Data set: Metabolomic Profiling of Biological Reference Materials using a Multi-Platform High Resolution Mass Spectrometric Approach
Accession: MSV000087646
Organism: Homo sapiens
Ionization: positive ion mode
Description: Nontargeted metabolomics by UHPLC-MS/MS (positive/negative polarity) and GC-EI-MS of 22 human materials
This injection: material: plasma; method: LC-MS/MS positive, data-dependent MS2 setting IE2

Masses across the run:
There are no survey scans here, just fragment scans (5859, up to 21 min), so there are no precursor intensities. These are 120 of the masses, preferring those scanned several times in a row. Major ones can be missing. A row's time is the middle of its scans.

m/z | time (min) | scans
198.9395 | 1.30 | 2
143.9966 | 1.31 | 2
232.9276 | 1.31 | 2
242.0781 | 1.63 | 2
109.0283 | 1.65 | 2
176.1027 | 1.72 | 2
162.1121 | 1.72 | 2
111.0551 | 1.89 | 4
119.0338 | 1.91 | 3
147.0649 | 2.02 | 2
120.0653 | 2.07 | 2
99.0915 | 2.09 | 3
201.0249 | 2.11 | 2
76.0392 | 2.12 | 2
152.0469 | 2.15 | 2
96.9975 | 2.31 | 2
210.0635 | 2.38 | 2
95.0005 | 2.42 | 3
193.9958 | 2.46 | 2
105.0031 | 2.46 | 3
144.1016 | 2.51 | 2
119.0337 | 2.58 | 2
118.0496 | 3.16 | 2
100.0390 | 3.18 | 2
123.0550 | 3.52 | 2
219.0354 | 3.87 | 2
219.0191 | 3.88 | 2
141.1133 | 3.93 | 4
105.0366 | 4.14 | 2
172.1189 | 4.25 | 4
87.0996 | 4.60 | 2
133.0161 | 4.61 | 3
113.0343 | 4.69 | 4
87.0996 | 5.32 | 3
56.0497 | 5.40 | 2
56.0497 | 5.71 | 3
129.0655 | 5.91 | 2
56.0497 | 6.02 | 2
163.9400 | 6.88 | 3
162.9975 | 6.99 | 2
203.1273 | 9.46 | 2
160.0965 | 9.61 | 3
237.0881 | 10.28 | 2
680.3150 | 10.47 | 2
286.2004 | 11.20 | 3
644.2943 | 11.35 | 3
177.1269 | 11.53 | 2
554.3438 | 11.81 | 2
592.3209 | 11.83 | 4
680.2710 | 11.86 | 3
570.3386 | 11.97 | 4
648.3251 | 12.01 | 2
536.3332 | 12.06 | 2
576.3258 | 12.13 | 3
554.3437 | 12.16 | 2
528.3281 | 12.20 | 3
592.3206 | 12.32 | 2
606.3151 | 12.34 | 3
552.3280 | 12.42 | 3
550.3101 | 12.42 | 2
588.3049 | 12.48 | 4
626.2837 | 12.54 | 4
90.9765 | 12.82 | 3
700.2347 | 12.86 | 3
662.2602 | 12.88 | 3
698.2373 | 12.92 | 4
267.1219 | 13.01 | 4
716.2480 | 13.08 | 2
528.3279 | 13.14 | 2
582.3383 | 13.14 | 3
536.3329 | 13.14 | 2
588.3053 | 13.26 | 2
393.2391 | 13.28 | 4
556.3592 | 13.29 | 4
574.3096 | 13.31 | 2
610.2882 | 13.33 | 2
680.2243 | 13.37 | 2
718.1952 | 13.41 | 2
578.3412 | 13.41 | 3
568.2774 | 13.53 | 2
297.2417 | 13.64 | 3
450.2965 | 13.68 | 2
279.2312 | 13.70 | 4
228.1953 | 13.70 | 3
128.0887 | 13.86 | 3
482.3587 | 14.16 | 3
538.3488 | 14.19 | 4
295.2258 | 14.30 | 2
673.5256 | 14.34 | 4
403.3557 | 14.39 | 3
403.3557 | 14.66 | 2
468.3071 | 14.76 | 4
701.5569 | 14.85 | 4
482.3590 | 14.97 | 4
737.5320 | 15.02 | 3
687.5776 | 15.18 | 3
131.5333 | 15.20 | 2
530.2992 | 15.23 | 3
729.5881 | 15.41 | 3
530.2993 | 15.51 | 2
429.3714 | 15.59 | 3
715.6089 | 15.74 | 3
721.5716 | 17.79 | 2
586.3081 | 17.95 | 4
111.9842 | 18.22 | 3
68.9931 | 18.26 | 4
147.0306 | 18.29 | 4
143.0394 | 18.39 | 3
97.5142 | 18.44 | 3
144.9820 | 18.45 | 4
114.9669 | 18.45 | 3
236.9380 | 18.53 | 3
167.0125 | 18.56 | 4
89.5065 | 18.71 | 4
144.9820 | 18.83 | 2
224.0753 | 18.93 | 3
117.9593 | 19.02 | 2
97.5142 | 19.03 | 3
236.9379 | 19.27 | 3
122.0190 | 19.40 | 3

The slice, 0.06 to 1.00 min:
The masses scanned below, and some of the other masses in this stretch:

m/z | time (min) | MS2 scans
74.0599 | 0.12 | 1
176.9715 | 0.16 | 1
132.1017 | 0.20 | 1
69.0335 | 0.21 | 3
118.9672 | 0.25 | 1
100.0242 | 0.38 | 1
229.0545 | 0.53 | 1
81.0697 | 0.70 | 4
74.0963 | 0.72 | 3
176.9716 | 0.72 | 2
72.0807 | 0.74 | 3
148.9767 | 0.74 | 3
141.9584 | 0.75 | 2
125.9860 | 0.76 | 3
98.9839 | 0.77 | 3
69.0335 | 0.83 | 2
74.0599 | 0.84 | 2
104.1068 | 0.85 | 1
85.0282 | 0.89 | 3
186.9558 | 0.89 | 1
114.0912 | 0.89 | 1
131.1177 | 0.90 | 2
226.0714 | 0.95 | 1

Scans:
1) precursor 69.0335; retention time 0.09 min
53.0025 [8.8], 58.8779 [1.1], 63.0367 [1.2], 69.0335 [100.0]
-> Composition C4H5O+; not identified further. Another ion of the same compound would help confirm this.
Assigned peaks: 69.0335 precursor; 53.0025 C3HO+ (loss of CH4)

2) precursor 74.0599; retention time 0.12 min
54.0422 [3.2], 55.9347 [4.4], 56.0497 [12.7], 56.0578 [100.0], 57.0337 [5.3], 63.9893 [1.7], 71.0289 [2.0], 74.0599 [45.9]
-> Likely formula C3H7NO ([M+H]+, ion C3H8NO+).

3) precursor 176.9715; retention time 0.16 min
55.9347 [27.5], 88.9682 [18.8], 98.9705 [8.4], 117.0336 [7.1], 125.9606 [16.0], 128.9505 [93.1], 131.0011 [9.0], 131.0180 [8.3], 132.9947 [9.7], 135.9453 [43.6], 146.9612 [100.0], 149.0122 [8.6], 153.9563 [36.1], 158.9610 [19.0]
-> Likely inorganic or metal-containing ion.

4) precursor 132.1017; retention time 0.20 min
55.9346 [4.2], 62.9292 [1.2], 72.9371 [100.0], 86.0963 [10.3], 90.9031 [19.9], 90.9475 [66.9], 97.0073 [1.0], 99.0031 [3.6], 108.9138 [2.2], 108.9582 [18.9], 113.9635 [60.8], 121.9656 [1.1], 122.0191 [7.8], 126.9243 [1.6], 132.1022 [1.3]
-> Composition C6H14NO2+; not identified further. Some main peaks are unassigned, so the spectrum may be mixed.

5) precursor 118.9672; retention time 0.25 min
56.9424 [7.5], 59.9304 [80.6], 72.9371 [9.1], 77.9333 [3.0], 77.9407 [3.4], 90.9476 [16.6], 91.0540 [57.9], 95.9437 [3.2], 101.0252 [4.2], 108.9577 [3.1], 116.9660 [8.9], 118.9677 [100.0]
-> Likely inorganic or metal-containing ion.

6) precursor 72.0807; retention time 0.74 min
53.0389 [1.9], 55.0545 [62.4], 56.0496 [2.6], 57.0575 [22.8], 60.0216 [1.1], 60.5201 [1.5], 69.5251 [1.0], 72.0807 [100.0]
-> Likely formula C4H9N ([M+H]+, ion C4H10N+).
Candidates, with the chance of each: Pyrrolidine, C1CCNC1 as [M+H]+: 12%; 1-amino-2-methylpropan-2-ol, CC(C)(O)CN as [M+H-H2O]+: 5%; other: 83%
Assigned peaks: 72.0807 precursor; 56.0496 C3H6N+ (loss of CH4); 55.0545 C4H7+ (loss of NH3)

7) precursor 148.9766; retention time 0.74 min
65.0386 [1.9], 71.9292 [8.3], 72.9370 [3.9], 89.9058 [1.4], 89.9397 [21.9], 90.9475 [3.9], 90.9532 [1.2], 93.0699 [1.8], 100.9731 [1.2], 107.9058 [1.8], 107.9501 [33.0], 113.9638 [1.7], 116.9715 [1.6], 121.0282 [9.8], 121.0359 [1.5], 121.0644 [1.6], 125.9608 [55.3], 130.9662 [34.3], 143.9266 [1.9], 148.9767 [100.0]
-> Likely inorganic or metal-containing ion.

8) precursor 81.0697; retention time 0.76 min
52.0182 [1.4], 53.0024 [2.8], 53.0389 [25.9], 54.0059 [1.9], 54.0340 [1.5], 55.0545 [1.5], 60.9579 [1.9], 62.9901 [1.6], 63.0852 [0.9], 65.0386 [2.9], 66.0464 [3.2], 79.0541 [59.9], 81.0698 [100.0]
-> Composition C6H9+; not identified further.

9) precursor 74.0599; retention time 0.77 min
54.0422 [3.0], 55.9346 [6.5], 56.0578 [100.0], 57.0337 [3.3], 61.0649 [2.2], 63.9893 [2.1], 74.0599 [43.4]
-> Composition C3H8NO+; not identified further. Possibly formed in the source.

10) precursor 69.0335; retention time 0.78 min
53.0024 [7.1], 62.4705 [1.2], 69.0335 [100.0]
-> Composition C4H5O+; not identified further. Another ion of the same compound would help confirm this.
Assigned peaks: 69.0335 precursor; 53.0024 C3HO+ (loss of CH4)

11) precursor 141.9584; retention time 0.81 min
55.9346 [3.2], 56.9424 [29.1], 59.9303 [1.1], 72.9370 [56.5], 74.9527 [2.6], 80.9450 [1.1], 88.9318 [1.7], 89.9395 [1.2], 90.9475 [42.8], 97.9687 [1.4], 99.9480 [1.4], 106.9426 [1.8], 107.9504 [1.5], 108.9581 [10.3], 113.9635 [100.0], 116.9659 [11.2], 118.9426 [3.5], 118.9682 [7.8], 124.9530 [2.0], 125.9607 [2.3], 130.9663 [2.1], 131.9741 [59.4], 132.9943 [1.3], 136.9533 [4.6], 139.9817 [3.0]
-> Likely inorganic or metal-containing ion.

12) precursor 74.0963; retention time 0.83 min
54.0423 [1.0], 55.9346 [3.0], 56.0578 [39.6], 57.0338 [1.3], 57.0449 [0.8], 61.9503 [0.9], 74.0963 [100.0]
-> Composition C4H12N+; not identified further.

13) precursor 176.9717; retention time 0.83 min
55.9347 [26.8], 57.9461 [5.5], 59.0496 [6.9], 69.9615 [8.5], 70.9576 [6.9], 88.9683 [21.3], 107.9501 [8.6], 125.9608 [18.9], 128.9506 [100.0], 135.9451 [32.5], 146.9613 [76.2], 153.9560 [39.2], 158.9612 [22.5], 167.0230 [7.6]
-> Likely inorganic or metal-containing ion.

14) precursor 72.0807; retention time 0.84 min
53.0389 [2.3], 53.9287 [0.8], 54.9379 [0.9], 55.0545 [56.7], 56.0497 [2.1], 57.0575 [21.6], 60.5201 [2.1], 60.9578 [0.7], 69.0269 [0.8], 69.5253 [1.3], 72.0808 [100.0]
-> Likely formula C4H9N ([M+H]+, ion C4H10N+).
Candidates, with the chance of each: Pyrrolidine, C1CCNC1 as [M+H]+: 12%; 1-amino-2-methylpropan-2-ol, CC(C)(O)CN as [M+H-H2O]+: 5%; other: 83%
Assigned peaks: 72.0808 precursor; 55.0545 C4H7+ (loss of NH3)

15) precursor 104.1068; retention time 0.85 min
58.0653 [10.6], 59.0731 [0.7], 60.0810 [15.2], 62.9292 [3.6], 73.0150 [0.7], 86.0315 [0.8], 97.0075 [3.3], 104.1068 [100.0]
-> [M]+ of C5H14NO; a weak lead is Choline, C[N+](C)(C)CCO or something close to it.
Candidates for C5H14NO [M]+, with the chance of each: Choline, C[N+](C)(C)CCO: 45%; other: 55%
Assigned peaks: 104.1068 precursor; 60.0810 C3H10N+ (loss of C2H4O); 58.0653 C3H8N+ (loss of C2H6O)

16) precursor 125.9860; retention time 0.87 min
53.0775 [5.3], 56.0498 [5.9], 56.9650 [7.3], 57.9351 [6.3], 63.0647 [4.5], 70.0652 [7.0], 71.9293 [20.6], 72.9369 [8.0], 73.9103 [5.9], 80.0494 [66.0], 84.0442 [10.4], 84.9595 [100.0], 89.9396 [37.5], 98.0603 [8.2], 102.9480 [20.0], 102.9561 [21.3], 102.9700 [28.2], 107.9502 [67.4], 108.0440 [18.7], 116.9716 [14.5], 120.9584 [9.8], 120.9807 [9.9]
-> Likely inorganic or metal-containing ion.

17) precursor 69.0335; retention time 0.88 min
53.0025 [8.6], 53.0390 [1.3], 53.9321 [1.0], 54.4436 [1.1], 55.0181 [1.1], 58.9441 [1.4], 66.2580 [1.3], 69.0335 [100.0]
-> Best ion formula, uncertain: C4H5O+.
Candidates for C4H4O [M+H]+, with the chance of each: cycloprop-2-yn-1-ylmethanol, OCC1C#C1: 22%; bicyclo[1.1.0]but-2-en-1-ol, OC12C=C1C2: 4%; other: 74%
Assigned peaks: 69.0335 precursor; 55.0181 C3H3O+ (loss of CH2); 53.0025 C3HO+ (loss of CH4)

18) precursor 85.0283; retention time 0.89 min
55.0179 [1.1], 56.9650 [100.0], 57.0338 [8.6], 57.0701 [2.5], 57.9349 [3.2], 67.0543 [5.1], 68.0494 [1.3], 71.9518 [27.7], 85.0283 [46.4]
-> Likely formula C4H4O2 ([M+H]+, ion C4H5O2+). Some main peaks are unassigned, so the spectrum may be mixed.

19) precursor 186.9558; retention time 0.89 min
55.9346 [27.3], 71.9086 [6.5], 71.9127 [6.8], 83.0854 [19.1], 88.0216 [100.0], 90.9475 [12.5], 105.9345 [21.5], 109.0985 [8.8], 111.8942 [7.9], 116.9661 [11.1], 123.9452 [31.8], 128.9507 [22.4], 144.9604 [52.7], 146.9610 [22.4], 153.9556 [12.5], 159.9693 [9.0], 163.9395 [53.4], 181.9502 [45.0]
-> Likely inorganic or metal-containing ion.

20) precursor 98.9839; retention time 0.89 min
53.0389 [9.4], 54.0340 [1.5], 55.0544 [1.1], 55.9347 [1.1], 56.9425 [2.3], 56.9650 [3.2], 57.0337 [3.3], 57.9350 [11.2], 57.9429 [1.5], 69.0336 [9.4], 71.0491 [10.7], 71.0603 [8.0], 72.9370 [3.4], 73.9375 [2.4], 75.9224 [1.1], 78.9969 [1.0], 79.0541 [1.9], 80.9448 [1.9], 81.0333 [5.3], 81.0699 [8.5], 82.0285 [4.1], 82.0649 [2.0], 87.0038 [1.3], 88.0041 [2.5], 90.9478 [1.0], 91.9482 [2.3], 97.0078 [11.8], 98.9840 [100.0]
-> Unassigned.

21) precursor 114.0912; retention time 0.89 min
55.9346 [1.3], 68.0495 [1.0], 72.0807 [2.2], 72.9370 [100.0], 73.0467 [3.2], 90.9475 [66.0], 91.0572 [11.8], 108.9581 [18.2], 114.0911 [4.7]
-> Best ion formula, uncertain: C6H12NO+. Some main peaks are unassigned, so the spectrum may be mixed.

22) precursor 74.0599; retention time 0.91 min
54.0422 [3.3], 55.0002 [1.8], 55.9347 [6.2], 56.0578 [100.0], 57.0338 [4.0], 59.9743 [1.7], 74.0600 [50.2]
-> Composition C3H8NO+; not identified further. Possibly formed in the source.

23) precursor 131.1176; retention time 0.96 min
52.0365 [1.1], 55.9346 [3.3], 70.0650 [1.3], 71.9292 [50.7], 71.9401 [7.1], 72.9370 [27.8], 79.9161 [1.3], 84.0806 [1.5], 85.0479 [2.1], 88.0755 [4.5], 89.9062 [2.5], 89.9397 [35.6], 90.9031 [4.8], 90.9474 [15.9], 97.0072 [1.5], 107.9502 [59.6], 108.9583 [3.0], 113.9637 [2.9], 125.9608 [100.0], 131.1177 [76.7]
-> Composition C6H15N2O+; not identified further. Some main peaks are unassigned, so the spectrum may be mixed.

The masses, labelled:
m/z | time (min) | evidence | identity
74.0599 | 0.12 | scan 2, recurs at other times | probably C3H7NO [M+H]+ (perhaps background, or a peak's tail)
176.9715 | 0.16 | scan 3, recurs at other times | probably an inorganic or metal-containing ion (perhaps background, or a peak's tail)
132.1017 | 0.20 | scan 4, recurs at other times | probably C6H14NO2+ (the spectrum may be mixed) (perhaps background, or a peak's tail)
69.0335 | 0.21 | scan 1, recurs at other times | probably C4H5O+ (perhaps background, or a peak's tail)
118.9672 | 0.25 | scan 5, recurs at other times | probably an inorganic or metal-containing ion (perhaps background, or a peak's tail)
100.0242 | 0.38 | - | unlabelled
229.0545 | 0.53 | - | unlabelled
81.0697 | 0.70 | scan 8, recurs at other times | probably C6H9+ (perhaps background, or a peak's tail)
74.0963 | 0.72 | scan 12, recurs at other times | probably C4H12N+ (perhaps background, or a peak's tail)
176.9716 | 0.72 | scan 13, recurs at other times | probably an inorganic or metal-containing ion (perhaps background, or a peak's tail)
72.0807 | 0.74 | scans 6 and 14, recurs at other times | probably C4H9N [M+H]+ (perhaps background, or a peak's tail)
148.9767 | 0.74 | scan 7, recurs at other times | probably an inorganic or metal-containing ion (perhaps background, or a peak's tail)
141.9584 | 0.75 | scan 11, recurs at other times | probably an inorganic or metal-containing ion (perhaps background, or a peak's tail)
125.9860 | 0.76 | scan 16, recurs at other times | probably an inorganic or metal-containing ion (perhaps background, or a peak's tail)
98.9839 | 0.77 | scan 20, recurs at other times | unlabelled (perhaps background, or a peak's tail)
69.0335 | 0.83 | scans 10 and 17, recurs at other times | probably C4H5O+ (perhaps background, or a peak's tail)
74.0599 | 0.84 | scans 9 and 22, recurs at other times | probably C3H8NO+ (perhaps background, or a peak's tail)
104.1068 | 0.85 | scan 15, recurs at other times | tentatively Choline or an isomer, C5H14NO [M]+ (perhaps background, or a peak's tail)
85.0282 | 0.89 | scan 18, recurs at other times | probably C4H4O2 [M+H]+ (the spectrum may be mixed) (perhaps background, or a peak's tail)
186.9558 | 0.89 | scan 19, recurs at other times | probably an inorganic or metal-containing ion (perhaps background, or a peak's tail)
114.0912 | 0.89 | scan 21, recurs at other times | tentatively C6H12NO+ (the spectrum may be mixed) (perhaps background, or a peak's tail)
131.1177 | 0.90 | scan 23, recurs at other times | probably C6H15N2O+ (the spectrum may be mixed) (perhaps background, or a peak's tail)
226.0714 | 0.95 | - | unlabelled